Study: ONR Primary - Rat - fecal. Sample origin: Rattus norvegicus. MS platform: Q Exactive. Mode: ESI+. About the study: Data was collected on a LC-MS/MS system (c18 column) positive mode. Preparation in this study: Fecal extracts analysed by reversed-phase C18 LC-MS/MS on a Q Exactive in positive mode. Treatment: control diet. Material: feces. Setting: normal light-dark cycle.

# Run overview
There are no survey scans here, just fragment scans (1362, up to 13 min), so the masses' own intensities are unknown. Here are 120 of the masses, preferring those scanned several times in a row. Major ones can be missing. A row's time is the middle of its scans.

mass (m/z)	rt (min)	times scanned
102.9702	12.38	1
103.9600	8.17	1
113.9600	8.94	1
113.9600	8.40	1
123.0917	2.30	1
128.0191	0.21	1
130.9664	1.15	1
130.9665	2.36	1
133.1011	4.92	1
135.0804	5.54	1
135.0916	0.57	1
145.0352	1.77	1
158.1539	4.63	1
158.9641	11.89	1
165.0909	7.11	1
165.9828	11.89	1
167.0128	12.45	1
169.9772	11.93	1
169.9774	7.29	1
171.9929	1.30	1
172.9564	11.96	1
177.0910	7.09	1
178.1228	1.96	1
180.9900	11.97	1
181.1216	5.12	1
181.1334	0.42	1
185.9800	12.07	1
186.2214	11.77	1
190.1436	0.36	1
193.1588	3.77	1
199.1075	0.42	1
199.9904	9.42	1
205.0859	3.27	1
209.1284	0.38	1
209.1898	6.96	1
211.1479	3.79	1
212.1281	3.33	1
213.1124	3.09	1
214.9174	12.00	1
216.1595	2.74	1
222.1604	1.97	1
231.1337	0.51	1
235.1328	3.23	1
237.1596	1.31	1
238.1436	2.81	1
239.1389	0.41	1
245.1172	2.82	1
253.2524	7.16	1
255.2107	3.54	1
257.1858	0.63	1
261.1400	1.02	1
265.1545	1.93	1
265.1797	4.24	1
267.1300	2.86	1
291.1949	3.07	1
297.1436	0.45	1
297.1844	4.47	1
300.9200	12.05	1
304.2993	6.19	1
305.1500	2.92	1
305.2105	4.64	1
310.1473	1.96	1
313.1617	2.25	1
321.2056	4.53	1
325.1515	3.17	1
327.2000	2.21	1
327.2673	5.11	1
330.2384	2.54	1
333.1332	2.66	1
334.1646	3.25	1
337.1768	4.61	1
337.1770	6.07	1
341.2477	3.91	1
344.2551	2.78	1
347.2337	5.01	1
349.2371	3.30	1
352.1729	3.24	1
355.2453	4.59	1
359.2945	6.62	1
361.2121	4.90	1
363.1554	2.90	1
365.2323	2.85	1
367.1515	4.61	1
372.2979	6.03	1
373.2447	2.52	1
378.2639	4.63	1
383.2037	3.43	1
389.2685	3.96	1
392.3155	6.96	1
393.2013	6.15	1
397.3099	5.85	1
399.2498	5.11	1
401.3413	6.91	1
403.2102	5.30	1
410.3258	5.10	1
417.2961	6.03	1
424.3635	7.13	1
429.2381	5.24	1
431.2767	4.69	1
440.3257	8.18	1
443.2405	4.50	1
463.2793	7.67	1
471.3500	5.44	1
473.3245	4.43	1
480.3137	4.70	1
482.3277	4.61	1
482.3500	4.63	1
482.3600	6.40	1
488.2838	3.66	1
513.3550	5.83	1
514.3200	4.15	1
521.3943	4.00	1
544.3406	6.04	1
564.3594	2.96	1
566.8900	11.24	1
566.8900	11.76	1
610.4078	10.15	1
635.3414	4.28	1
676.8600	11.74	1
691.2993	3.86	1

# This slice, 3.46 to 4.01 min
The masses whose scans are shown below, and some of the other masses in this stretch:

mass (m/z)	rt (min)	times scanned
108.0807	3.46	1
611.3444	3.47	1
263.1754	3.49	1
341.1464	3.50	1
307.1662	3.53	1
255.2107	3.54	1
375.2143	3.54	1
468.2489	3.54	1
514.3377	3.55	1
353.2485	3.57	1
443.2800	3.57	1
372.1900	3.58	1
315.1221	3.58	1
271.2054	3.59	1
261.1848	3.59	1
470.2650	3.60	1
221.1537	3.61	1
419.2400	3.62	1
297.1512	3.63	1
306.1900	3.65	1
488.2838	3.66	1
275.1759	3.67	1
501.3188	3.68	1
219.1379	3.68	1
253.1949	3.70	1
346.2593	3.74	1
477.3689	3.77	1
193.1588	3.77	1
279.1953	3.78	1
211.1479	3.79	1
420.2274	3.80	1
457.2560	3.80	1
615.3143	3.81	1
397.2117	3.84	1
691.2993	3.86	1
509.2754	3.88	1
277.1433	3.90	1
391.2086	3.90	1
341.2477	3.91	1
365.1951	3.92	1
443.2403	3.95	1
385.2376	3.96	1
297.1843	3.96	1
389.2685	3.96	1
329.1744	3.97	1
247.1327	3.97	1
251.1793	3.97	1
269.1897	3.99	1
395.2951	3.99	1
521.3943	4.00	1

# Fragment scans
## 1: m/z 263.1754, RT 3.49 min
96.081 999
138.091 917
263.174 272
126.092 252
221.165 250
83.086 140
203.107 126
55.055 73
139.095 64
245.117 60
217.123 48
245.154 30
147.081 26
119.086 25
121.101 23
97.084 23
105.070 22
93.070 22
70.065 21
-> Tentative composition C15H23N2O2+.
Peak formulas, by exact mass:
55.055 = C4H7+
83.086 = C6H11+
96.081 = C6H10N+
126.092 = C7H12NO+
138.091 = C8H12NO+
203.107 = C13H15O2+ loss of C2H8N2
217.123 = C14H17O2+ loss of CH6N2
221.165 = C13H21N2O+ loss of C2H2O
263.174 = C15H23N2O2+ precursor

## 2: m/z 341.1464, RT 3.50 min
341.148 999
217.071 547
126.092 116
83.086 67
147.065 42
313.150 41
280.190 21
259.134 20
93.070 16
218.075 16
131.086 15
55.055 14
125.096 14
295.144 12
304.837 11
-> Tentative composition C17H22N2NaO4+. This scan alone may not settle the call.
Peak formulas, by exact mass:
83.086 = C6H11+
126.092 = C7H12NO+
147.065 = C6H11O4+
217.071 = C10H12NNaO3+•
341.148 = C17H22N2NaO4+ precursor

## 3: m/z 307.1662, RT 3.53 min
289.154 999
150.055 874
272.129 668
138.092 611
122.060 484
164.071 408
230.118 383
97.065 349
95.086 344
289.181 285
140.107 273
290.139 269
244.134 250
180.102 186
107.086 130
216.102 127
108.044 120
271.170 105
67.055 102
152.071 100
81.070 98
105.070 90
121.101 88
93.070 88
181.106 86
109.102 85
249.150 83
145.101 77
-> The ion is C16H23N2O4+.
Peak formulas, by exact mass:
67.055 = C5H7+
81.070 = C6H9+
93.070 = C7H9+
95.086 = C7H11+
97.065 = C6H9O+
105.070 = C8H9+
107.086 = C8H11+
108.044 = C6H6NO+
109.102 = C8H13+
121.101 = C9H13+
122.060 = C7H8NO+
138.092 = C8H12NO+
140.107 = C8H14NO+
145.101 = C11H13+
150.055 = C8H8NO2+
152.071 = C8H10NO2+
164.071 = C9H10NO2+
180.102 = C10H14NO2+
216.102 = C13H14NO2+ loss of C3H9NO2
230.118 = C14H16NO2+ loss of C2H7NO2
244.134 = C15H18NO2+ loss of CH5NO2
272.129 = C16H18NO3+ loss of H2O + NH3
290.139 = C16H20NO4+ loss of NH3

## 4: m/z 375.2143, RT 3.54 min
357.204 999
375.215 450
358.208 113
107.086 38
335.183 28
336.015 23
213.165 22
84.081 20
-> [M+Na]+ of C20H32O5; a weak lead is Prostaglandin E2, CCCCCC(O)C=CC1C(O)CC(=O)C1CC=CCCCC(=O)O or something close to it.
Peak formulas, by exact mass:
357.204 = C20H30NaO4+ loss of H2O
375.215 = C20H32NaO5+ precursor
Candidates for C20H32O5 [M+Na]+, with the chance of each:
Prostaglandin E2, CCCCCC(O)C=CC1C(O)CC(=O)C1CC=CCCCC(=O)O (0.34)
PGI2, CCCCCC(O)C=CC1C(O)CC2OC(=CCCCC(=O)O)CC21 (0.27)
Prostaglandin H2, CCCCCC(O)C=CC1C2CC(OO2)C1CC=CCCCC(=O)O (0.08)
none of these (0.31)

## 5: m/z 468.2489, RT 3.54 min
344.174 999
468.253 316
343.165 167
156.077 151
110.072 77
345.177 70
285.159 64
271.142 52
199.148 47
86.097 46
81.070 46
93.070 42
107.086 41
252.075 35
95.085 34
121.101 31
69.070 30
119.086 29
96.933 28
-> Tentative composition C26H34N3O5+. May be an in-source fragment.
Peak formulas, by exact mass:
81.070 = C6H9+
86.097 = C5H12N+
93.070 = C7H9+
107.086 = C8H11+
110.072 = C5H8N3+
156.077 = C6H10N3O2+
199.148 = C15H19+
285.159 = C17H21N2O2+
343.165 = C19H23N2O4+
344.174 = C19H24N2O4+•
468.253 = C26H34N3O5+ precursor

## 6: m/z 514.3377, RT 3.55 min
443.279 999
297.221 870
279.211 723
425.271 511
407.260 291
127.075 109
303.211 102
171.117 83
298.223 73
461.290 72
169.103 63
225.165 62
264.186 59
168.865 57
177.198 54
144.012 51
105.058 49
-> Likely formula C27H44O8 ([M+NH4]+, ion C27H48NO8+).
Peak formulas, by exact mass:
127.075 = C7H11O2+
171.117 = C13H15+
279.211 = C21H27+
443.279 = C27H39O5+
461.290 = C27H41O6+ loss of 2 H2O + NH3

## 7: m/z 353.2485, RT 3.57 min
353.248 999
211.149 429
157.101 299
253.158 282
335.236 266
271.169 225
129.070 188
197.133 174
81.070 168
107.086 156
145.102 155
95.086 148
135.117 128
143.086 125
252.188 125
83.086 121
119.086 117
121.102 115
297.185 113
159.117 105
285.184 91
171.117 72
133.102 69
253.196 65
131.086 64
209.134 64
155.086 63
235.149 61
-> Likely formula C24H36O4 ([M+H-2H2O]+, ion C24H33O2+).
Peak formulas, by exact mass:
81.070 = C6H9+
83.086 = C6H11+
95.086 = C7H11+
107.086 = C8H11+
119.086 = C9H11+
121.102 = C9H13+
129.070 = C10H9+
131.086 = C10H11+
133.102 = C10H13+
135.117 = C10H15+
143.086 = C11H11+
145.102 = C11H13+
155.086 = C12H11+
157.101 = C12H13+
159.117 = C12H15+
171.117 = C13H15+
197.133 = C15H17+
211.149 = C16H19+
235.149 = C18H19+
252.188 = C19H24+•
253.158 = C18H21O+
253.196 = C19H25+
271.169 = C18H23O2+ loss of C6H10
297.185 = C20H25O2+ loss of C4H8
353.248 = C24H33O2+ precursor
Candidates for C24H36O4 [M+H-2H2O]+, with the chance of each:
CC(CCC(=O)O)C1CCC2C3=CCC4CC(O)CCC4(C)C3=CC(O)C21C (0.11)
none of these (0.89)

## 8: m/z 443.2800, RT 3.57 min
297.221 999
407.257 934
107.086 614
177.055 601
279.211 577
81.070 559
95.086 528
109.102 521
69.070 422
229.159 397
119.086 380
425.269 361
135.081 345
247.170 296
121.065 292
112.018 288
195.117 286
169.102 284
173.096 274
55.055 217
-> The ion is C27H39O5+. This scan alone may not settle the call.
Peak formulas, by exact mass:
55.055 = C4H7+
69.070 = C5H9+
81.070 = C6H9+
95.086 = C7H11+
107.086 = C8H11+
109.102 = C8H13+
119.086 = C9H11+
121.065 = C8H9O+
135.081 = C9H11O+
169.102 = C13H13+
173.096 = C12H13O+
177.055 = C10H9O3+
195.117 = C15H15+
229.159 = C16H21O+
247.170 = C16H23O2+
279.211 = C21H27+
297.221 = C21H29O+
407.257 = C27H35O3+ loss of 2 H2O
425.269 = C27H37O4+ loss of H2O

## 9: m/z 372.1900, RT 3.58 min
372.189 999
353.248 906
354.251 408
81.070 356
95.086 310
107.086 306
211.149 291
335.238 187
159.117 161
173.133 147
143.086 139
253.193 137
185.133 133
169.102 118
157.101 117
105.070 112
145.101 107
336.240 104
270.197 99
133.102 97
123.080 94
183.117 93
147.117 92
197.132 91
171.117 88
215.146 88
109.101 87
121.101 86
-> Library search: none. No confident formula. By mass alone: 171.117 C13H15+, 159.117 C12H15+, 157.101 C12H13+, 147.117 C11H15+, 145.101 C11H13+, 143.086 C11H11+, 133.102 C10H13+, 123.080 C8H11O+, 121.101 C9H13+, 109.101 C8H13+, 107.086 C8H11+, 105.070 C8H9+, 95.086 C7H11+, 81.070 C6H9+.

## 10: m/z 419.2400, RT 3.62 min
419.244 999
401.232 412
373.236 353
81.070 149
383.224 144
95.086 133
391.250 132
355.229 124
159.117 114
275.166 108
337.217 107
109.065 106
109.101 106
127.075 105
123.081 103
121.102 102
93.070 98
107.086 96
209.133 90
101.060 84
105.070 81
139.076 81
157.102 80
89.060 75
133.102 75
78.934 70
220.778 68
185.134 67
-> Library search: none. Ranked ion formulas (unconfirmed): C22H36NaO6+, score 0.25. Precursor loses CH2O2 to 373.236. By mass alone: 159.117 C12H15+, 157.102 C12H13+, 139.076 C8H11O2+, 127.075 C7H11O2+, 123.081 C8H11O+, 121.102 C9H13+, 109.101 C8H13+, 109.065 C7H9O+, 107.086 C8H11+, 105.070 C8H9+, 101.060 C5H9O2+, 95.086 C7H11+, 93.070 C7H9+, 89.060 C4H9O2+, 81.070 C6H9+. Possible markers: 89.060 (polyethylene glycol unit).

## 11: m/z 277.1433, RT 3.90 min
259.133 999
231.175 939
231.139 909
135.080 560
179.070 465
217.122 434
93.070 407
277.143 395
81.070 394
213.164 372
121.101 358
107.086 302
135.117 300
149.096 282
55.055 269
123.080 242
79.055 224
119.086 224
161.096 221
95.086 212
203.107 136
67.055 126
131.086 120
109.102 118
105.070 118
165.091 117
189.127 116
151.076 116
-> The ion is C16H21O4+.
Peak formulas, by exact mass:
55.055 = C4H7+
67.055 = C5H7+
79.055 = C6H7+
81.070 = C6H9+
93.070 = C7H9+
95.086 = C7H11+
105.070 = C8H9+
107.086 = C8H11+
109.102 = C8H13+
119.086 = C9H11+
121.101 = C9H13+
123.080 = C8H11O+
131.086 = C10H11+
135.080 = C9H11O+
135.117 = C10H15+
149.096 = C10H13O+
151.076 = C9H11O2+
161.096 = C11H13O+
165.091 = C10H13O2+
179.070 = C10H11O3+ loss of C6H10O
189.127 = C13H17O+ loss of C3H4O3
203.107 = C13H15O2+ loss of C3H6O2
217.122 = C14H17O2+ loss of C2H4O2
231.139 = C15H19O2+ loss of CH2O2
259.133 = C16H19O3+ loss of H2O
277.143 = C16H21O4+ precursor
Candidates, with the chance of each:
CC(=CCC1=C(C)C(=O)C(C)=C(C)C1=O)CCC(=O)O as [M+H]+ (0.10)
Cc1c(C)c(O)c(C=CC2(C)CCC(=O)O2)c(C)c1O as [M+H]+ (0.05)
Tocopheronic acid, CC1=C(C)C(=O)C(CCC(C)(O)CCC(=O)O)=C(C)C1=O as [M+H-H2O]+ (0.04)
none of these (0.81)

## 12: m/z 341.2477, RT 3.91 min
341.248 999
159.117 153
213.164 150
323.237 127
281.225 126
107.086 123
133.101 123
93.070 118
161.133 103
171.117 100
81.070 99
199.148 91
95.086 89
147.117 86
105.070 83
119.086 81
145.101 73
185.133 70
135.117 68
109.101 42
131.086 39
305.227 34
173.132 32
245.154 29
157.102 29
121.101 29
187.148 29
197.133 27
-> The ion is C23H33O2+.
Peak formulas, by exact mass:
81.070 = C6H9+
93.070 = C7H9+
95.086 = C7H11+
105.070 = C8H9+
107.086 = C8H11+
109.101 = C8H13+
119.086 = C9H11+
121.101 = C9H13+
131.086 = C10H11+
133.101 = C10H13+
135.117 = C10H15+
145.101 = C11H13+
147.117 = C11H15+
157.102 = C12H13+
159.117 = C12H15+
161.133 = C12H17+
171.117 = C13H15+
173.132 = C13H17+
185.133 = C14H17+
187.148 = C14H19+
197.133 = C15H17+
199.148 = C15H19+
213.164 = C16H21+
245.154 = C16H21O2+ loss of C7H12
305.227 = C23H29+ loss of 2 H2O
323.237 = C23H31O+ loss of H2O
341.248 = C23H33O2+ precursor

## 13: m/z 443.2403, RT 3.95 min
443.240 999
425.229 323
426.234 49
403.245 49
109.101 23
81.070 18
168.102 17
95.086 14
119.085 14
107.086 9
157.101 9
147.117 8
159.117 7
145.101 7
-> Likely formula C24H36O6 ([M+Na]+, ion C24H36NaO6+).
Peak formulas, by exact mass:
81.070 = C6H9+
95.086 = C7H11+
109.101 = C8H13+
119.085 = C9H11+
425.229 = C24H34NaO5+ loss of H2O
443.240 = C24H36NaO6+ precursor

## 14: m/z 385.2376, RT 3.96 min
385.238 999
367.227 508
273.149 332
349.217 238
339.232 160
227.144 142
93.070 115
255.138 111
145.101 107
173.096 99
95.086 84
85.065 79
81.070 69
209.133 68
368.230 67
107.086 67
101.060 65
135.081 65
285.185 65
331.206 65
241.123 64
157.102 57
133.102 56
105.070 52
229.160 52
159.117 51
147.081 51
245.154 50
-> The ion is C24H33O4+.
Peak formulas, by exact mass:
81.070 = C6H9+
85.065 = C5H9O+
93.070 = C7H9+
95.086 = C7H11+
101.060 = C5H9O2+
105.070 = C8H9+
107.086 = C8H11+
133.102 = C10H13+
135.081 = C9H11O+
145.101 = C11H13+
147.081 = C10H11O+
157.102 = C12H13+
159.117 = C12H15+
173.096 = C12H13O+
209.133 = C16H17+
227.144 = C16H19O+
229.160 = C16H21O+
241.123 = C16H17O2+
245.154 = C16H21O2+
255.138 = C17H19O2+
273.149 = C17H21O3+
285.185 = C19H25O2+
331.206 = C24H27O+ loss of 3 H2O
339.232 = C23H31O2+ loss of CH2O2
349.217 = C24H29O2+ loss of 2 H2O
367.227 = C24H31O3+ loss of H2O
385.238 = C24H33O4+ precursor

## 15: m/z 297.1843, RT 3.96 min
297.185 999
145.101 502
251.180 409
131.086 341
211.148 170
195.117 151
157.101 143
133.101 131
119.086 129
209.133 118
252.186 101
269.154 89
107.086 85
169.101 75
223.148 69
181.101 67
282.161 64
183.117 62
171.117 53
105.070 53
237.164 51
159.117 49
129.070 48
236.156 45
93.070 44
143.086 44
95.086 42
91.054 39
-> The ion is C20H25O2+.
Peak formulas, by exact mass:
91.054 = C7H7+
93.070 = C7H9+
95.086 = C7H11+
105.070 = C8H9+
107.086 = C8H11+
119.086 = C9H11+
129.070 = C10H9+
131.086 = C10H11+
133.101 = C10H13+
143.086 = C11H11+
145.101 = C11H13+
157.101 = C12H13+
159.117 = C12H15+
169.101 = C13H13+
171.117 = C13H15+
181.101 = C14H13+
183.117 = C14H15+
195.117 = C15H15+
209.133 = C16H17+ loss of C4H8O2
211.148 = C16H19+ loss of C4H6O2
223.148 = C17H19+ loss of C3H6O2
237.164 = C18H21+ loss of C2H4O2
251.180 = C19H23+ loss of CH2O2
269.154 = C18H21O2+ loss of C2H4
282.161 = C19H22O2+•
297.185 = C20H25O2+ precursor

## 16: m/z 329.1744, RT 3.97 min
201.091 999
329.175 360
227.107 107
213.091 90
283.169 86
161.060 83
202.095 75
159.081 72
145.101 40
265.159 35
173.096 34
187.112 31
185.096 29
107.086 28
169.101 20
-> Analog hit: 1,4a-dimethyl-9-oxo-7-propan-2-yl-3,4,10,10a-tetrahydro-2H-phenanthrene-1-carboxylic acid | CC(C)c1ccc2c(c1)C(=O)CC1C(C)(C(=O)O)CCCC21C | [M+H]+ | delta +13.9793 | +O -H2. So [M+H]+ of C20H24O4. Probably CH2 oxidized to a carbonyl; the site is not known. The link is tentative.
Peak formulas, by exact mass:
107.086 = C8H11+
161.060 = C10H9O2+
173.096 = C12H13O+
187.112 = C13H15O+
201.091 = C13H13O2+
213.091 = C14H13O2+
227.107 = C15H15O2+
265.159 = C19H21O+ loss of CH2O2 + H2O
283.169 = C19H23O2+ loss of CH2O2
329.175 = C20H25O4+ precursor

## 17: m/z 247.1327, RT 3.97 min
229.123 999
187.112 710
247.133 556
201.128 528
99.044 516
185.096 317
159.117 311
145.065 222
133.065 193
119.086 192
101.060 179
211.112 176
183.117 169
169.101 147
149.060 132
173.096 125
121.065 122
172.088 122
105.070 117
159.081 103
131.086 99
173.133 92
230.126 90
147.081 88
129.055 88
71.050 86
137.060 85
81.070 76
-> The ion is C15H19O3+.
Peak formulas, by exact mass:
71.050 = C4H7O+
81.070 = C6H9+
99.044 = C5H7O2+
101.060 = C5H9O2+
105.070 = C8H9+
119.086 = C9H11+
121.065 = C8H9O+
129.055 = C6H9O3+
131.086 = C10H11+
133.065 = C9H9O+
137.060 = C8H9O2+
145.065 = C10H9O+
147.081 = C10H11O+
149.060 = C9H9O2+ loss of C6H10O
159.081 = C11H11O+ loss of C4H8O2
159.117 = C12H15+ loss of C3H4O3
169.101 = C13H13+ loss of C2H6O3
172.088 = C12H12O+•
173.096 = C12H13O+ loss of C3H6O2
173.133 = C13H17+ loss of C2H2O3
183.117 = C14H15+ loss of CH2O2 + H2O
185.096 = C13H13O+ loss of C2H6O2
187.112 = C13H15O+ loss of C2H4O2
201.128 = C14H17O+ loss of CH2O2
211.112 = C15H15O+ loss of 2 H2O
229.123 = C15H17O2+ loss of H2O
247.133 = C15H19O3+ precursor

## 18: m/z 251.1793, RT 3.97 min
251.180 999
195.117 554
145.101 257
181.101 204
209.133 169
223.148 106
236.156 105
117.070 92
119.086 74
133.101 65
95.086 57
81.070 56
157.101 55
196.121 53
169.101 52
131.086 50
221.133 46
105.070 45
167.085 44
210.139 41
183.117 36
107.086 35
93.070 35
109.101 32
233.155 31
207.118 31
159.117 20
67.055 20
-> The ion is C19H23+.
Peak formulas, by exact mass:
81.070 = C6H9+
93.070 = C7H9+
95.086 = C7H11+
105.070 = C8H9+
107.086 = C8H11+
109.101 = C8H13+
117.070 = C9H9+
119.086 = C9H11+
131.086 = C10H11+
133.101 = C10H13+
145.101 = C11H13+
157.101 = C12H13+ loss of C7H10
167.085 = C13H11+ loss of C6H12
169.101 = C13H13+ loss of C6H10
181.101 = C14H13+ loss of C5H10
183.117 = C14H15+ loss of C5H8
195.117 = C15H15+ loss of C4H8
209.133 = C16H17+ loss of C3H6
221.133 = C17H17+ loss of C2H6
223.148 = C17H19+ loss of C2H4
236.156 = C18H20+•
251.180 = C19H23+ precursor

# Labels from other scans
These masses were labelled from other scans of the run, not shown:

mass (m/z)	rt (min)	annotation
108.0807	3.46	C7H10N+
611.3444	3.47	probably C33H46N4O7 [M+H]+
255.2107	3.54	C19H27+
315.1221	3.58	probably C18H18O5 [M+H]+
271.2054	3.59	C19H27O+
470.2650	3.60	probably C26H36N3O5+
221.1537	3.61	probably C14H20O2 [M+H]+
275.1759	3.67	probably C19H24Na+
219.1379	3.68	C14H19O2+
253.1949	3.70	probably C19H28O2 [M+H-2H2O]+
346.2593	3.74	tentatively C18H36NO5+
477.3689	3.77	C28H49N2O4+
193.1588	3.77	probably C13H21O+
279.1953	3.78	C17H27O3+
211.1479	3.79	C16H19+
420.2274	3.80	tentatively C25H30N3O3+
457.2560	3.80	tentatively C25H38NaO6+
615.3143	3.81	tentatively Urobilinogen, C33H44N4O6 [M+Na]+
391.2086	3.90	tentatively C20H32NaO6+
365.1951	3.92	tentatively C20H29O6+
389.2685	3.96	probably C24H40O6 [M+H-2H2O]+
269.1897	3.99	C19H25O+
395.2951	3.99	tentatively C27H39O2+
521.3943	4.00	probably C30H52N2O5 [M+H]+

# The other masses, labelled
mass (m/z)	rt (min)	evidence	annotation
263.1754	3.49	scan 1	tentatively C15H23N2O2+
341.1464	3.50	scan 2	tentatively C17H22N2NaO4+
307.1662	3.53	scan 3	C16H23N2O4+
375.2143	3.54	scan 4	tentatively Prostaglandin E2 or an isomer, C20H32O5 [M+Na]+
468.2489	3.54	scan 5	tentatively C26H34N3O5+
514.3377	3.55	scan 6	probably C27H44O8 [M+NH4]+
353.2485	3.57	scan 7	probably C24H36O4 [M+H-2H2O]+
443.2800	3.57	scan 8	probably C27H39O5+
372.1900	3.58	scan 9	unknown
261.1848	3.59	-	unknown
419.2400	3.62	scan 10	unknown
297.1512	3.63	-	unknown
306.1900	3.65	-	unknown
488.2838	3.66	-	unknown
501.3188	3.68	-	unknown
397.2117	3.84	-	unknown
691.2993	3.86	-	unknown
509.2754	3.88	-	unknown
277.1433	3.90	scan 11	C16H21O4+
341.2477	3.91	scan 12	C23H33O2+
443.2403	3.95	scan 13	probably C24H36O6 [M+Na]+
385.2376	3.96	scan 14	C24H33O4+
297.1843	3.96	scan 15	C20H25O2+
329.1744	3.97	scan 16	probably C20H24O4 [M+H]+
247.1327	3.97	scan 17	C15H19O3+
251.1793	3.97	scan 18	C19H23+